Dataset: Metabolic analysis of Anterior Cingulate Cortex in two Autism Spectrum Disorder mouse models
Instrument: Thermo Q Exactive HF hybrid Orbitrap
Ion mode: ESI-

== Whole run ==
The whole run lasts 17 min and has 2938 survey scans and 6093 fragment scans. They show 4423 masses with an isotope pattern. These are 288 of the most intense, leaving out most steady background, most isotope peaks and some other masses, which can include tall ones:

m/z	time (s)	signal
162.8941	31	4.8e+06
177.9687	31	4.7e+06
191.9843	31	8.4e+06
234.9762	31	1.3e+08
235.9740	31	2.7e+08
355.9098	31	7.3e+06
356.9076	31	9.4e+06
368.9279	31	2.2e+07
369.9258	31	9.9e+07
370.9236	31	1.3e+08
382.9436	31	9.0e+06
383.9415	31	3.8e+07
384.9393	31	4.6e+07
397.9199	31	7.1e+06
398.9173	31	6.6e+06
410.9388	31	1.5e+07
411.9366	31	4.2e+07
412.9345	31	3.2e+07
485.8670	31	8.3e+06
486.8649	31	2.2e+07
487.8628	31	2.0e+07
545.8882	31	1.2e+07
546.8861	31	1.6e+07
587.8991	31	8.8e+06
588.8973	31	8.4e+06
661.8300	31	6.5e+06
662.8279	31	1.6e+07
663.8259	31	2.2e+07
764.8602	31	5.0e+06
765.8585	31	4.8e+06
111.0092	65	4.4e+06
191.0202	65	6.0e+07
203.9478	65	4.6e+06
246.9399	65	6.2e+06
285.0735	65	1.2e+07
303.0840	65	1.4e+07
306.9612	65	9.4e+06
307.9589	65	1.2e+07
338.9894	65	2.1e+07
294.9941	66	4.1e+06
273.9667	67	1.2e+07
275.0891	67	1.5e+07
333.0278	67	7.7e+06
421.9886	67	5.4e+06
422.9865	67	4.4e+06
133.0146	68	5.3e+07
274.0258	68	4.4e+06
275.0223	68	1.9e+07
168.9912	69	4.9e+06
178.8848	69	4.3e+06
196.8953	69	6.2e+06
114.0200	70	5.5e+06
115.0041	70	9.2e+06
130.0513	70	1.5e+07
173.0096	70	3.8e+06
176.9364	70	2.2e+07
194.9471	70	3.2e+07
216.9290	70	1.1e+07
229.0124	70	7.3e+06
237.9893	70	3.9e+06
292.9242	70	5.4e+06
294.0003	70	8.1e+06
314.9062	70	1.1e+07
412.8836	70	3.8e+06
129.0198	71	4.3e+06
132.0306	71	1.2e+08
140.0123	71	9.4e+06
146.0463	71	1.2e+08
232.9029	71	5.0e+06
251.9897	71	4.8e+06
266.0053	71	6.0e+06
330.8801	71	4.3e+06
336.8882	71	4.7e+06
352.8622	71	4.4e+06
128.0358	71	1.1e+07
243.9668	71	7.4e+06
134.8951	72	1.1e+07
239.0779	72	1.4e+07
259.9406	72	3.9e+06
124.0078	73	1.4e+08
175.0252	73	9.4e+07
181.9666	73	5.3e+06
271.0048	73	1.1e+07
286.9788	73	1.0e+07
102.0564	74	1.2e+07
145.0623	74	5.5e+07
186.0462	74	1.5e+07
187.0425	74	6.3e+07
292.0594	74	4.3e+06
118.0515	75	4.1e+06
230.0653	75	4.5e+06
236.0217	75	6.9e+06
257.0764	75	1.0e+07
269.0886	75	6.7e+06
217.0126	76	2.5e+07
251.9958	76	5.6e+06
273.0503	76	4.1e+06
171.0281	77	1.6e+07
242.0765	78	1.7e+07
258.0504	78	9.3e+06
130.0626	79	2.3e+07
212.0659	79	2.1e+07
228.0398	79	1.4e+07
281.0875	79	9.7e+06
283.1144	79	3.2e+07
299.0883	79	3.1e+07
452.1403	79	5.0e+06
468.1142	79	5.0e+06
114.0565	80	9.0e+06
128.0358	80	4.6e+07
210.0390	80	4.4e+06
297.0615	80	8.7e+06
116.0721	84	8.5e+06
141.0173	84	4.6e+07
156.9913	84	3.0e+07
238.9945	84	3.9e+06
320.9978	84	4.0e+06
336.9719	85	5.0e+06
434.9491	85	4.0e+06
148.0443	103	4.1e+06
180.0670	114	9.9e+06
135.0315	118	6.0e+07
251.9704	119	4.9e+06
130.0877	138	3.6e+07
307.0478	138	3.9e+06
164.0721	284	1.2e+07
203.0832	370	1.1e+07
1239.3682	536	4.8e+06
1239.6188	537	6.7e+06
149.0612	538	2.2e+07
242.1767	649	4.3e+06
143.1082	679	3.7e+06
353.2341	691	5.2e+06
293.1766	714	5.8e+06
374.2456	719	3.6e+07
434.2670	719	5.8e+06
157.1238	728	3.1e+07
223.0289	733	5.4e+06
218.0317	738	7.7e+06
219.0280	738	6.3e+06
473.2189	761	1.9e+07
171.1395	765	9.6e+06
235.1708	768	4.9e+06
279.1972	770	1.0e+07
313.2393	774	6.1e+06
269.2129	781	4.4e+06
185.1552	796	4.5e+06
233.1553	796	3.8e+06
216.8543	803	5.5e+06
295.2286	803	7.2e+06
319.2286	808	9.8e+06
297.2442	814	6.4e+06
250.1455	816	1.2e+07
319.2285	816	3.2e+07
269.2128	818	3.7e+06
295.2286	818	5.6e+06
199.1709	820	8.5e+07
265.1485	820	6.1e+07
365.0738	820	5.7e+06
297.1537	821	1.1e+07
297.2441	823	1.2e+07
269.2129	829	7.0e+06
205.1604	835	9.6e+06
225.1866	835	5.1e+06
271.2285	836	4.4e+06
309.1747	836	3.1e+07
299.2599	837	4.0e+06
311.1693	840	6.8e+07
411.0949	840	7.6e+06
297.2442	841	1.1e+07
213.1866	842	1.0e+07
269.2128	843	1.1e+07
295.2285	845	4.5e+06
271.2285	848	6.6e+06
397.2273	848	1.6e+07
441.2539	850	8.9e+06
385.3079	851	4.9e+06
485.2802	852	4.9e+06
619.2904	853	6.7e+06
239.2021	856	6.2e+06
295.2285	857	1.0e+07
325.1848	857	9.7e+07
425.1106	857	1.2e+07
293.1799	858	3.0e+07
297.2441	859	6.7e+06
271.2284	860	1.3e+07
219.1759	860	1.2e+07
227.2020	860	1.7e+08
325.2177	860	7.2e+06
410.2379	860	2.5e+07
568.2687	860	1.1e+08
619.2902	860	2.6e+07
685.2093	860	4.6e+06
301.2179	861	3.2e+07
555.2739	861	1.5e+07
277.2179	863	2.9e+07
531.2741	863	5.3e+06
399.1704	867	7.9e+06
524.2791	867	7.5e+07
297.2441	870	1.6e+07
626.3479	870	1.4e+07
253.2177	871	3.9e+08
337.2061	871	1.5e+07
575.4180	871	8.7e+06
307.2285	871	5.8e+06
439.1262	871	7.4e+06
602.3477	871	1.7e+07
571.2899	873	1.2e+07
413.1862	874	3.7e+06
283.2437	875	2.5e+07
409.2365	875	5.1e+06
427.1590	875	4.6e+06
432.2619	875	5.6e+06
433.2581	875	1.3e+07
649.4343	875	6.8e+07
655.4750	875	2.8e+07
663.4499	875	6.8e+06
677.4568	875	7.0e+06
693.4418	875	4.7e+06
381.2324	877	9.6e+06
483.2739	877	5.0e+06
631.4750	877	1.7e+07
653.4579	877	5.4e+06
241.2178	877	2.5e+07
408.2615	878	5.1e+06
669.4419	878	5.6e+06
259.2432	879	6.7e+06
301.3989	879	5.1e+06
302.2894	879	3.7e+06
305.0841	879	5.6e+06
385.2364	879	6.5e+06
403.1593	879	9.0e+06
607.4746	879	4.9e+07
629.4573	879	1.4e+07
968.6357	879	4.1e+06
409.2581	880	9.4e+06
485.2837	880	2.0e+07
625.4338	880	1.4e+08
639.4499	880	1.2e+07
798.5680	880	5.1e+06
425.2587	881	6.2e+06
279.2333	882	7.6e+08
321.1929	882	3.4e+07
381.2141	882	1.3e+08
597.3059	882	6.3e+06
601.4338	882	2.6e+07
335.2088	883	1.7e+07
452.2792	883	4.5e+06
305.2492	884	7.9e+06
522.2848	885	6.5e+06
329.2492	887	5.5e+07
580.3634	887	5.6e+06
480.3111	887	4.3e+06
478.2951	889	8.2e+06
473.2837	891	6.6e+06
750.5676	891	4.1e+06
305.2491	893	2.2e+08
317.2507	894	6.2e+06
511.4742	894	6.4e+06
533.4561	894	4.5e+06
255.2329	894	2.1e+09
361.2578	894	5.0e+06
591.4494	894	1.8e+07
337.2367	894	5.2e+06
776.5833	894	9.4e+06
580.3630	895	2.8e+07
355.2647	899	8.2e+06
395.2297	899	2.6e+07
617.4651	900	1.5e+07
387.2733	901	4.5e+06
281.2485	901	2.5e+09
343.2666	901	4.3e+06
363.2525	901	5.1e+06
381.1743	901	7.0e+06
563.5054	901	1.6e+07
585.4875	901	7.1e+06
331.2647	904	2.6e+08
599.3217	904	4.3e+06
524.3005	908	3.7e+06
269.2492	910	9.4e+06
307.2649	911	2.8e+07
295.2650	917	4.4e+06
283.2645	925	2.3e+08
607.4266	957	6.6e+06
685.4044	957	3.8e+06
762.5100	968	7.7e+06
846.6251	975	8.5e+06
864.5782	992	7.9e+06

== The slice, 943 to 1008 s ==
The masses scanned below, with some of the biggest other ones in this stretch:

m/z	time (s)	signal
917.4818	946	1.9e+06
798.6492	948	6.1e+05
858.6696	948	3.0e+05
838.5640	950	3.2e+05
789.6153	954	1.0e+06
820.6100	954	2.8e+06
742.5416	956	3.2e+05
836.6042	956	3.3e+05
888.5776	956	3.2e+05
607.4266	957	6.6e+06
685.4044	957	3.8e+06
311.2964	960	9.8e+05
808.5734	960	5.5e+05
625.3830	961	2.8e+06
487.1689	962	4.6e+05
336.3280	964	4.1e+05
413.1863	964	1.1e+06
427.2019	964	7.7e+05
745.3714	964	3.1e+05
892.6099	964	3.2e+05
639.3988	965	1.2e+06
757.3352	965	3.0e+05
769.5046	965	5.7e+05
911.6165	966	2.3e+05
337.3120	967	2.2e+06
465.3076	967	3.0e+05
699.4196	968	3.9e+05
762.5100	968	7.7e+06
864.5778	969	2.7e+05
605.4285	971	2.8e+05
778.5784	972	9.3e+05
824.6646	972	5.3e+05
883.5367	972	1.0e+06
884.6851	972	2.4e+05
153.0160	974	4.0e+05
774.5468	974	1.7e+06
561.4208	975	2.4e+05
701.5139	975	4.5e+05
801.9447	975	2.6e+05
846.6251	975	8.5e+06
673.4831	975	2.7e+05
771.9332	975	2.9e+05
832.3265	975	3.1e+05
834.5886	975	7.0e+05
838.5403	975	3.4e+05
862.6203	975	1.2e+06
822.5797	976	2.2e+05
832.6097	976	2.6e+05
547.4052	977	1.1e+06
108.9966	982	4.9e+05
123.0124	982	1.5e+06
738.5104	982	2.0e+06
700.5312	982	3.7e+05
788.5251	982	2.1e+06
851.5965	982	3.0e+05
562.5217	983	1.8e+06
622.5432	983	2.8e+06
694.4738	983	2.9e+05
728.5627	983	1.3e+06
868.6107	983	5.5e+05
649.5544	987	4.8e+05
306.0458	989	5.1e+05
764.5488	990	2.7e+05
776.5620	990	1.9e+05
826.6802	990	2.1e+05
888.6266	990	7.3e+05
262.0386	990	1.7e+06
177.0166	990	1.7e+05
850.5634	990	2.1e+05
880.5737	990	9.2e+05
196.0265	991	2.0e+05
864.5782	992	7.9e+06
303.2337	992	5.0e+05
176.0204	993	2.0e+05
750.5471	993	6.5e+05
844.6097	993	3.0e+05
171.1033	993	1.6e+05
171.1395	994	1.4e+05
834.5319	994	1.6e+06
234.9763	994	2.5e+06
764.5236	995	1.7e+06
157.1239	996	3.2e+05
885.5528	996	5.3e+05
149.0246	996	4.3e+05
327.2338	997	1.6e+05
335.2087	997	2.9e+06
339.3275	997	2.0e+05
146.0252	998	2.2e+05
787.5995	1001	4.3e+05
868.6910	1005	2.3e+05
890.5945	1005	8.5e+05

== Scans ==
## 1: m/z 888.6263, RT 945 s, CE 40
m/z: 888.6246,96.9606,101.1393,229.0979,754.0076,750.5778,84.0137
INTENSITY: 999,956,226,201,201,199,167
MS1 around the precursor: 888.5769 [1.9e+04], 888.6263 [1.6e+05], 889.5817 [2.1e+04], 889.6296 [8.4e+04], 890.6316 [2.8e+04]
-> Probably SHexCer 42:2;O2, C48H91NO11S, as [M-H]-. (p = 0.72).
Fragment ions:
- 96.9606: HO4S-
- 750.5778: C40H80NO11-
- 888.6246: precursor

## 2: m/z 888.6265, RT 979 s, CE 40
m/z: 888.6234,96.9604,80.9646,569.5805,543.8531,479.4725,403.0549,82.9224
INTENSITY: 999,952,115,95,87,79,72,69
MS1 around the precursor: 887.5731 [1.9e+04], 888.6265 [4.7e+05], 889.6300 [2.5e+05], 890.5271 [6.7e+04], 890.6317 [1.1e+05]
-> Probably SHexCer 42:2;O2, C48H91NO11S, as [M-H]-. (p = 0.72).
Fragment ions:
- 80.9646: HO3S-
- 96.9604: HO4S-
- 888.6234: precursor

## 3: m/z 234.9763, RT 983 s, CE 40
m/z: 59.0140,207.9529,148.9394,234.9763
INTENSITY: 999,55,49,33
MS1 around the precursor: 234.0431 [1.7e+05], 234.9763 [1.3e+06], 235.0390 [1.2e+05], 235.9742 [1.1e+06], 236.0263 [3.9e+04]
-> Formula candidates: C6H4ClN2O6- 0.11. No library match.

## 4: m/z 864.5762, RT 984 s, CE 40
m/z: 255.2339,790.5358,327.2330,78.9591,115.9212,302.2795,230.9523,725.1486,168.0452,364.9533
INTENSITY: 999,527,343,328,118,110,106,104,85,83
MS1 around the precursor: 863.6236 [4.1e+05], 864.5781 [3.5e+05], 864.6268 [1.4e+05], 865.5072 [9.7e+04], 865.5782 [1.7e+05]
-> Best ion formula, uncertain: C48H83NO10P-.
Fragment ions:
- 78.9591: O3P-
- 168.0452: C11H6NO-
- 255.2339: C16H31O2-
- 327.2330: C22H31O2-

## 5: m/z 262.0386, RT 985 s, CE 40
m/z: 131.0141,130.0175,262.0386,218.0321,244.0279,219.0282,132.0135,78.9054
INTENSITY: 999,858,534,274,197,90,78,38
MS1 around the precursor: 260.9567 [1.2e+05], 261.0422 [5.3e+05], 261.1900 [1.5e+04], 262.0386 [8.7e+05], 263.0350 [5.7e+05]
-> Reads as metal adduct ion. (p = 0.60)

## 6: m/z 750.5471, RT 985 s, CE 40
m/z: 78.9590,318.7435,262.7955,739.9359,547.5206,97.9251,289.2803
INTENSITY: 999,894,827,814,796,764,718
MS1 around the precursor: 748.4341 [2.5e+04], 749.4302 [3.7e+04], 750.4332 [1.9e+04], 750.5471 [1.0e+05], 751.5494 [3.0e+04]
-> Ion formula C43H77NO7P-; adduct and structure open. This scan alone may not settle the call. Much of the strong signal is not assigned to this ion.

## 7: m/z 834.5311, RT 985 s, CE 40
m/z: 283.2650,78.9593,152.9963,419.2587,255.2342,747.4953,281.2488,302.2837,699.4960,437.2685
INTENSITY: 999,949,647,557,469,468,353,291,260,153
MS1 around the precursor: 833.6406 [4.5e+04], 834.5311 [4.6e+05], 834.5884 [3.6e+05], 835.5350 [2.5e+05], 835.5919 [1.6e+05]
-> Ion formula C46H77NO10P-; adduct and structure open. (p = 1.00). Class: Glycerophospholipids.
Fragment ions:
- 78.9593: O3P-
- 152.9963: C3H6O5P-
- 255.2342: C16H31O2-
- 281.2488: C18H33O2-
- 283.2650: C18H35O2-
- 419.2587: C21H40O6P-
- 437.2685: C21H42O7P-

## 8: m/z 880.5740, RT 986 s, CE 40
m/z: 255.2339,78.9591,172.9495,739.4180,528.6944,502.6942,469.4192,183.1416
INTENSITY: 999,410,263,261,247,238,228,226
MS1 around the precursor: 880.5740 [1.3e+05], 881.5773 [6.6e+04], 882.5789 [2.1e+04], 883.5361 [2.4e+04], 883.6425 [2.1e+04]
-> Best ion formula, uncertain: C48H83NO11P-. This scan alone may not settle the call. (p = 0.73).
Fragment ions:
- 78.9591: O3P-
- 255.2339: C16H31O2-

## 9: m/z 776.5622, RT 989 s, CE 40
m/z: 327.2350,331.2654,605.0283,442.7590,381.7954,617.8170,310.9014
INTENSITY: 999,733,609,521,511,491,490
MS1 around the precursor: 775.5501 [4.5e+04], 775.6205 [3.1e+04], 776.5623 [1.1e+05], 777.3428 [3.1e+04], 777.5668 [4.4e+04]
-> Probably PE O-40:6, C45H80NO7P, as [M-H]-. Much of the strong signal is not assigned to this ion.

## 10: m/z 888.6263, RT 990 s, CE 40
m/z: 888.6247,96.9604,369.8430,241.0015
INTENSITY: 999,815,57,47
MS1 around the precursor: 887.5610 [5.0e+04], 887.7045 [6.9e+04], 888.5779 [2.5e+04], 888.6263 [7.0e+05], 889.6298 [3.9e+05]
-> Probably SHexCer 42:2;O2, C48H91NO11S, as [M-H]-. (p = 0.81).
Fragment ions:
- 96.9604: HO4S-
- 888.6247: precursor

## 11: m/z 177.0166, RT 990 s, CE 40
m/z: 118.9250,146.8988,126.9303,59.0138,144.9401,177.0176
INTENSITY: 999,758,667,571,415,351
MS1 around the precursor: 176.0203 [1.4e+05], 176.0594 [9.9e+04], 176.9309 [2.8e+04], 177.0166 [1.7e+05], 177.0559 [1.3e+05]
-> Reads as inorganic or metal-containing ion. (p = 0.80) The spectrum may be mixed.

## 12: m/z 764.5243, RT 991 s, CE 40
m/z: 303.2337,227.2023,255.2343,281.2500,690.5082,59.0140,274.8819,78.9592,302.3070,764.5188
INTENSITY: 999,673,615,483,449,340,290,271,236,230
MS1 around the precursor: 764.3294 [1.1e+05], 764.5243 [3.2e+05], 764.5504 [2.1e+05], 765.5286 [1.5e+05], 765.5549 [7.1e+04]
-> C43H75NO8P-; most likely C43H76NO8P as [M-H]-. No structure assigned. (p = 0.81). Class: Glycerophospholipids.
Fragment ions:
- 59.0140: C2H3O2-
- 78.9592: O3P-
- 227.2023: C14H27O2-
- 255.2343: C16H31O2-
- 281.2500: C18H33O2-
- 302.3070: C18H40NO2-
- 303.2337: C20H31O2-
- 764.5188: precursor

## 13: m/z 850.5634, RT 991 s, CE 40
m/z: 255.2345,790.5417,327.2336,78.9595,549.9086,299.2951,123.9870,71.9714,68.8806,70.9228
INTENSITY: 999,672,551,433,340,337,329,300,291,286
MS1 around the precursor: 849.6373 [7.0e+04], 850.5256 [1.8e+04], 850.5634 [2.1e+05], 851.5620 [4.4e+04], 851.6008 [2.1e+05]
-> PC 16:0_22:6, C46H80NO8P, [M+HCOO]-; phosphatidylcholine by its class-specific fragments.
Fragment ions:
- 78.9595: O3P-
- 255.2345: C16H31O2-
- 327.2336: C22H31O2-
- 790.5417: C45H77NO8P- loss of C2H4O2

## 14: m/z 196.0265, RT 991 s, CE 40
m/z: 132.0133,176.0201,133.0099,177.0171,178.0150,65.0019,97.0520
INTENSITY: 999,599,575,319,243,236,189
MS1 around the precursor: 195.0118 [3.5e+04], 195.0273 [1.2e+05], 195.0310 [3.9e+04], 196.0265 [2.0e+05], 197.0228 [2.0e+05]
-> Precursor loses H2O to 178.0150, HF to 176.0201. No formula scored well. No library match.

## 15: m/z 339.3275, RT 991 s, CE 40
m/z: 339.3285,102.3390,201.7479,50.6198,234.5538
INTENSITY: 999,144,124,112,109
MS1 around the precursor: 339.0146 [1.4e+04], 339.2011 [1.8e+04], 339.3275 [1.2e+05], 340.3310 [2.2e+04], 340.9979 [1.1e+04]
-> Ion formula C22H43O2-; adduct and structure open. This scan alone may not settle the call.

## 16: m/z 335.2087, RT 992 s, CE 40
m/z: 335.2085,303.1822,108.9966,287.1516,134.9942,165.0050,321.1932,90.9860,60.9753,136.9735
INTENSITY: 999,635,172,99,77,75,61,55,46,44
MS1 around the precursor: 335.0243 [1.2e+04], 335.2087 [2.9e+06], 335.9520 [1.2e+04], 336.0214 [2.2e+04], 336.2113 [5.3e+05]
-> Precursor loses CH4O to 303.1822. Formula candidates: C16H31O7- 0.85. If right, neutral C16H32O7, [M-H]-. Under C16H31O7-: peaks explained: 321.1932 C15H29O7-, 303.1822 C15H27O6-, 287.1516 C14H23O6-, 165.0050 C4H5O7-, 134.9942 C3H3O6-. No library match.

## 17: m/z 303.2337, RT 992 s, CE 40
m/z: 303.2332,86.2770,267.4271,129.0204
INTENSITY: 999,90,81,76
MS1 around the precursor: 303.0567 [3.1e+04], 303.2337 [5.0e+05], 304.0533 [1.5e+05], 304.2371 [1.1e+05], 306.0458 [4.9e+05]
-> Ion formula C20H31O2-; adduct and structure open. This scan alone may not settle the call.

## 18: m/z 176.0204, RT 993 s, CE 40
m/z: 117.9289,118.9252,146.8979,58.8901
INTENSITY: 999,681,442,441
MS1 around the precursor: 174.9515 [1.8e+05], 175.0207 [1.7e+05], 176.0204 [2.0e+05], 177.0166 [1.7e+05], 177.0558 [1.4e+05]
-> Reads as inorganic or metal-containing ion. (p = 0.65)

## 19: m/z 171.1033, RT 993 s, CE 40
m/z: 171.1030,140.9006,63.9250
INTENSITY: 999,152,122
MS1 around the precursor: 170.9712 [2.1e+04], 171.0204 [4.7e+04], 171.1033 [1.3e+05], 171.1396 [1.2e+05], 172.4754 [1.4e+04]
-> Ion formula C9H15O3-; adduct and structure open. This scan alone may not settle the call. The spectrum may be mixed.

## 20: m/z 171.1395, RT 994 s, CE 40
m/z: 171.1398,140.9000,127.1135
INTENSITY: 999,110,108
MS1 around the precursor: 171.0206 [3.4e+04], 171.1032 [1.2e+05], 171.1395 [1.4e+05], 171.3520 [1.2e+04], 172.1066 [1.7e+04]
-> Best ion formula, uncertain: C10H19O2-. This scan alone may not settle the call. The spectrum may be mixed.

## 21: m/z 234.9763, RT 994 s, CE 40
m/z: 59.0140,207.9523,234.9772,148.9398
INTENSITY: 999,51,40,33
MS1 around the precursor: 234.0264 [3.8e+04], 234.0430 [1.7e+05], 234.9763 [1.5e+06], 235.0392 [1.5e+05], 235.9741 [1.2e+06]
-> Formula candidates: C6H4ClN2O6- 0.09. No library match.

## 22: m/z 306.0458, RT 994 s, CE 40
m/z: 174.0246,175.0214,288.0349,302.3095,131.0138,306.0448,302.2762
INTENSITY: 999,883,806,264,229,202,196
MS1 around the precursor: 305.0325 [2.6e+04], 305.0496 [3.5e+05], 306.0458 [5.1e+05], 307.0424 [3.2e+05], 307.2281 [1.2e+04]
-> Precursor loses H2O to 288.0349. Formula candidates: C14H10ClFN3O2- 0.43. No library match.

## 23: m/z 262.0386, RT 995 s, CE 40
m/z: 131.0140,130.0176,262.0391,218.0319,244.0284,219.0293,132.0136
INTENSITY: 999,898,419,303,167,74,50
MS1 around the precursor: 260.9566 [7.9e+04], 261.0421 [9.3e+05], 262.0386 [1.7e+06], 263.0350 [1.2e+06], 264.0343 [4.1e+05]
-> Reads as metal adduct ion. (p = 0.60)

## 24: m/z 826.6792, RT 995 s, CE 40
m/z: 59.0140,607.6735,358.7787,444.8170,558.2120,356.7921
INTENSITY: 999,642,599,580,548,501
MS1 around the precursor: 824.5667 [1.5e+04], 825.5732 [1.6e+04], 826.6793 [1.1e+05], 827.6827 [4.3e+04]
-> Best ion formula, uncertain: C48H92NO9-. Much of the strong signal is not assigned to this ion.

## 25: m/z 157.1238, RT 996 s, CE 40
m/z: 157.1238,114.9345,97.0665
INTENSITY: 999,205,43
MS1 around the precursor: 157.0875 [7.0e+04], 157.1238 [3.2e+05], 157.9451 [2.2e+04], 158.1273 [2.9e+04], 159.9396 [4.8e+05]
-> C9H17O2-; most likely C9H18O2 as [M-H]-. No structure assigned.

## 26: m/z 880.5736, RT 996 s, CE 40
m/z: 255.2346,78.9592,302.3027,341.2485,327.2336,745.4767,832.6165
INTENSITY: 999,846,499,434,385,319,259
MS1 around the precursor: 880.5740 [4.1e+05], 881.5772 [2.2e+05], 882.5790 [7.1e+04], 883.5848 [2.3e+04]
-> Best ion formula, uncertain: C48H83NO11P-. This scan alone may not settle the call. (p = 0.69).
Fragment ions:
- 78.9592: O3P-
- 255.2346: C16H31O2-
- 327.2336: C22H31O2-
- 341.2485: C23H33O2-

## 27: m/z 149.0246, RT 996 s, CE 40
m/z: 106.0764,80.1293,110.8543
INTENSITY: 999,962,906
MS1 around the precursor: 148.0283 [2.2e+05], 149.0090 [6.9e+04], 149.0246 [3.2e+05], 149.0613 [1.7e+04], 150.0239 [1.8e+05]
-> Best ion formula, uncertain: C8H5O3-. This scan alone may not settle the call.

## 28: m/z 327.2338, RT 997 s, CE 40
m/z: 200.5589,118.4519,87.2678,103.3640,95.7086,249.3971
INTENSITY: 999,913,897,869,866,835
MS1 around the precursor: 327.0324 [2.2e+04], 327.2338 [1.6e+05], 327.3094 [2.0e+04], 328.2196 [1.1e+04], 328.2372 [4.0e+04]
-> Best ion formula, uncertain: C22H31O2-. This scan alone may not settle the call. Much of the strong signal is not assigned to this ion.

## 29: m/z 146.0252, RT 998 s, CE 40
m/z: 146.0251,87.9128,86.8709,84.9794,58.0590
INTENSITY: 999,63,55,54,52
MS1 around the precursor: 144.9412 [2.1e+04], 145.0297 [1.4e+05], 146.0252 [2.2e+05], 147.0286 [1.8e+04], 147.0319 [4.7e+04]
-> C8H4NO2-; most likely C8H5NO2 as [M-H]-. No structure assigned.

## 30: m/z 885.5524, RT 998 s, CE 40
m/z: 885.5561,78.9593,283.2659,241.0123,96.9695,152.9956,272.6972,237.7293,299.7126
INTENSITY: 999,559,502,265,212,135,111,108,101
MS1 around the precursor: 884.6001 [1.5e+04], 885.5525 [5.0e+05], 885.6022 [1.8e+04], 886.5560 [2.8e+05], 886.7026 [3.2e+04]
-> Probably PI 38:4, C47H83O13P, as [M-H]-. (p = 0.79).
Fragment ions:
- 78.9593: O3P-
- 96.9695: H2O4P-
- 152.9956: C3H6O5P-
- 241.0123: C6H10O8P-
- 283.2659: C18H35O2-
- 885.5561: precursor

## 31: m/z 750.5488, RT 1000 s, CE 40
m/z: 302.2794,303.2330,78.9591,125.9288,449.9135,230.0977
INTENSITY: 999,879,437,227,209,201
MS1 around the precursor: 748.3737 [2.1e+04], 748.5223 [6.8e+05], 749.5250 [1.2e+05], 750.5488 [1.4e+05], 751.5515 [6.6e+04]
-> Ion formula C43H77NO7P-; adduct and structure open. (p = 0.92). Class: Glycerophospholipids. This scan alone may not settle the call.
Fragment ions:
- 78.9591: O3P-
- 230.0977: C17H12N-
- 303.2330: C20H31O2-

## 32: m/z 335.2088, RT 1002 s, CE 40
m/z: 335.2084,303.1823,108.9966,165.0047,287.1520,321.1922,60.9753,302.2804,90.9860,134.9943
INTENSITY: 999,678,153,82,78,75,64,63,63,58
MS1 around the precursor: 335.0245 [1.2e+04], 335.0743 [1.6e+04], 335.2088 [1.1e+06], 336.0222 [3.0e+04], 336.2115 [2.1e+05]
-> Precursor loses CH4O to 303.1823. Formula candidates: C16H31O7- 0.73. If right, neutral C16H32O7, [M-H]-. Under C16H31O7-: assigned ions: 321.1922 C15H29O7-, 303.1823 C15H27O6-, 165.0047 C4H5O7-, 134.9943 C3H3O6-. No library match.

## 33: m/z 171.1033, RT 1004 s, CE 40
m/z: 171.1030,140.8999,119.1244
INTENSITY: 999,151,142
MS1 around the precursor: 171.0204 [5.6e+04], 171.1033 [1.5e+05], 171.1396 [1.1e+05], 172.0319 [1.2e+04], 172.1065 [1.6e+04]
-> Ion formula C9H15O3-; adduct and structure open. This scan alone may not settle the call. The spectrum may be mixed.

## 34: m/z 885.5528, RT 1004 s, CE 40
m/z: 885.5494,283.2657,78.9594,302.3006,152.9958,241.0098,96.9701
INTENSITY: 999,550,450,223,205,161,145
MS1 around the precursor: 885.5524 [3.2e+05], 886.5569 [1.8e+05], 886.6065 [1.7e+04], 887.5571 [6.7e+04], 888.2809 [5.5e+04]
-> Probably PI 38:4, C47H83O13P, as [M-H]-. (p = 0.78).
Fragment ions:
- 78.9594: O3P-
- 96.9701: H2O4P-
- 152.9958: C3H6O5P-
- 283.2657: C18H35O2-
- 885.5494: precursor

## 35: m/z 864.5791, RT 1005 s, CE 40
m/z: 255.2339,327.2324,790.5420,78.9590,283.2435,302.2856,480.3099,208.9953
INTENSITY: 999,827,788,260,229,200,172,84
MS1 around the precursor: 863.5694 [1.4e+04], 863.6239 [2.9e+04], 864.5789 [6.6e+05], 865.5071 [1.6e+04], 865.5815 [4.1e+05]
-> This mass peaks at the same time as that of scan 13, and together they fit one molecule, C46H80NO8P, as [M+HCOO]- there and [M+CH3COO]- here. Lipid: PC 16:0_22:6 (C46H80NO8P, [M+CH3COO]-).
Fragment ions:
- 78.9590: O3P-
- 255.2339: C16H31O2-
- 283.2435: C21H31-
- 302.2856: C21H36N-
- 327.2324: C15H36O5P-
- 480.3099: C23H47NO7P-
- 790.5420: C45H77NO8P- loss of C3H6O2

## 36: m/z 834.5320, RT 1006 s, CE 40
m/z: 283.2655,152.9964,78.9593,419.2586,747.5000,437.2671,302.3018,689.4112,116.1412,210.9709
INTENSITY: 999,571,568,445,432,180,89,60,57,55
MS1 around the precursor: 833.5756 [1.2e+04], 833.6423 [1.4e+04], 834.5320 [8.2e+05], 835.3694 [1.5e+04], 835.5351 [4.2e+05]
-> C46H77NO10P-; most likely C46H78NO10P as [M-H]-. No structure assigned. (p = 0.98). Class: Glycerophospholipids.
Fragment ions:
- 78.9593: O3P-
- 152.9964: C3H6O5P-
- 283.2655: C18H35O2-
- 419.2586: C21H40O6P-
- 437.2671: C21H42O7P-
- 747.5000: C43H72O8P- loss of C3H5NO2

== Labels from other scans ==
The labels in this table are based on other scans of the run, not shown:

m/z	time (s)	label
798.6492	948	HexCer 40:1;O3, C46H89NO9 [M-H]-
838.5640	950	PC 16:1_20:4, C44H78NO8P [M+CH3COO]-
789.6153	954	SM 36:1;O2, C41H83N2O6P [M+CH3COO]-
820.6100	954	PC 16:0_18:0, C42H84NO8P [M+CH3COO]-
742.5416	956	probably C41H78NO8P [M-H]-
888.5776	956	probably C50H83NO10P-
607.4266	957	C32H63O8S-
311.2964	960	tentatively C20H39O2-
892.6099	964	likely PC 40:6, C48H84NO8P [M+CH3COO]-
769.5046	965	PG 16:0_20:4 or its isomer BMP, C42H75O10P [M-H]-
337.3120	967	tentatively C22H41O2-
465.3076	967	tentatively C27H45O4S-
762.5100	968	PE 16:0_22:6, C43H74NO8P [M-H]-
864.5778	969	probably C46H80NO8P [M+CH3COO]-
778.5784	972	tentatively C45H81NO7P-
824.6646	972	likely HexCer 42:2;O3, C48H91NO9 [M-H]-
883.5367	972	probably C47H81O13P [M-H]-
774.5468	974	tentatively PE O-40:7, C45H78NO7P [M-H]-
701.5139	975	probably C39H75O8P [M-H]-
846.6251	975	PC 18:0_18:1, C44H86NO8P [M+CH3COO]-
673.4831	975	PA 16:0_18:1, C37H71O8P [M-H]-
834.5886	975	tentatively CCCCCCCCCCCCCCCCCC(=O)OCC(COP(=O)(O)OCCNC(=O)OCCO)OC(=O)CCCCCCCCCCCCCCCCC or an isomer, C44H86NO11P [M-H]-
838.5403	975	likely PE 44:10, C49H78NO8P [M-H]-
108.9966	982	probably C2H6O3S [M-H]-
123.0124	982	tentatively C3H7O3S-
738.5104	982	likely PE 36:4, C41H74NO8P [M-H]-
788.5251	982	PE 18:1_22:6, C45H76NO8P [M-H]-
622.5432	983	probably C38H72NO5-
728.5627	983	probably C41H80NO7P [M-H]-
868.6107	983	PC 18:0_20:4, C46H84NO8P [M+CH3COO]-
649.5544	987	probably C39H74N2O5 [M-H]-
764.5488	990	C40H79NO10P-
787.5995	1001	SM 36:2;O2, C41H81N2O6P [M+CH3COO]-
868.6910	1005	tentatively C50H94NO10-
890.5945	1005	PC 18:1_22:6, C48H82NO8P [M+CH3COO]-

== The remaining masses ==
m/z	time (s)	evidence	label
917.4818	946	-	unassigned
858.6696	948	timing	probably [M+CH3COO]- of the molecule that gives 798.6492 (HexCer 40:1;O3)
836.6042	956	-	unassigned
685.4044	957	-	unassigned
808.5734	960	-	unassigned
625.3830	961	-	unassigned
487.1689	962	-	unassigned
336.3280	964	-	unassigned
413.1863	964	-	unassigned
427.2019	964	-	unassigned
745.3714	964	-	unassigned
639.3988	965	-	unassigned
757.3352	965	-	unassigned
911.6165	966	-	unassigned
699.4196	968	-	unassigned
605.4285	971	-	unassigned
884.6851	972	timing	probably [M+CH3COO]- of the molecule that gives 824.6646 (likely HexCer 42:2;O3)
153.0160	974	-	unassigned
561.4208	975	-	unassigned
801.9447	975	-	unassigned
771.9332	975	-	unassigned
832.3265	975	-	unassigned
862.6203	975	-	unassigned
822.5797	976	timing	probably [M+Cl]- of the molecule that gives 846.6251 (PC 18:0_18:1)
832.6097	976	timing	probably [M+HCOO]- of the molecule that gives 846.6251 (PC 18:0_18:1)
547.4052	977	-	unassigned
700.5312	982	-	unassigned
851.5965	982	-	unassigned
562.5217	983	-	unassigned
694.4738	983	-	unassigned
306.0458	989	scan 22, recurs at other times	unassigned (perhaps background, or a peak's tail)
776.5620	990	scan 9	likely PE O-40:6, C45H80NO7P [M-H]- (the spectrum may be mixed)
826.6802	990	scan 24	tentatively C48H92NO9- (the spectrum may be mixed)
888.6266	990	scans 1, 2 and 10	likely SHexCer 42:2;O2, C48H91NO11S [M-H]-
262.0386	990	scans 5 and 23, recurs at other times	probably a metal adduct ion (perhaps background, or a peak's tail)
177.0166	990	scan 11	probably an inorganic or metal-containing ion
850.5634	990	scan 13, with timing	probably [M+HCOO]- of the molecule that gives 864.5782 (PC 16:0_22:6)
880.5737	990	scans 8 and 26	tentatively C48H83NO11P-
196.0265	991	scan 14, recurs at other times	unassigned (perhaps background, or a peak's tail)
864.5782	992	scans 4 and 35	PC 16:0_22:6, C46H80NO8P [M+CH3COO]-
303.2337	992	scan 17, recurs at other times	probably C20H31O2- (perhaps background, or a peak's tail)
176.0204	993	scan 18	probably an inorganic or metal-containing ion
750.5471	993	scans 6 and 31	probably C43H77NO7P- (the spectrum may be mixed)
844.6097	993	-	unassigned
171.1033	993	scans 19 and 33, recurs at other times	probably C9H15O3- (the spectrum may be mixed) (perhaps background, or a peak's tail)
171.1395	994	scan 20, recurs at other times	tentatively C10H19O2- (the spectrum may be mixed) (perhaps background, or a peak's tail)
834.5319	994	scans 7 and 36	probably C46H78NO10P [M-H]-
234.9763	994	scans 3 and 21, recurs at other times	unassigned (perhaps background, or a peak's tail)
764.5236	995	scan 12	probably C43H76NO8P [M-H]-
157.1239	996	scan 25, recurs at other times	probably C9H18O2 [M-H]- (perhaps background, or a peak's tail)
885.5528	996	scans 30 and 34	likely PI 38:4, C47H83O13P [M-H]-
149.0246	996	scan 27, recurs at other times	tentatively C8H5O3- (perhaps background, or a peak's tail)
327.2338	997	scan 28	tentatively C22H31O2- (the spectrum may be mixed)
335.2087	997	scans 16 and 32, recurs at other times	unassigned (perhaps background, or a peak's tail)
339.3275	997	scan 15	probably C22H43O2-
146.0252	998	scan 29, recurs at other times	probably C8H5NO2 [M-H]- (perhaps background, or a peak's tail)

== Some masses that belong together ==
- At 948 s, 2 masses probably come from one molecule, HexCer 40:1;O3 (C46H89NO9): 798.6492 [M-H]- and 858.6696 [M+CH3COO]-.
- At 972 s, 2 masses probably come from one molecule, likely HexCer 42:2;O3 (C48H91NO9): 824.6646 [M-H]- and 884.6851 [M+CH3COO]-.
- At 975 s, 3 masses probably come from one molecule, PC 18:0_18:1 (C44H86NO8P): 846.6251 [M+CH3COO]-, 832.6097 [M+HCOO]- and 822.5797 [M+Cl]-.
- At 992 s, 2 masses probably come from one molecule, PC 16:0_22:6 (C46H80NO8P): 864.5782 [M+CH3COO]- and 850.5634 [M+HCOO]-.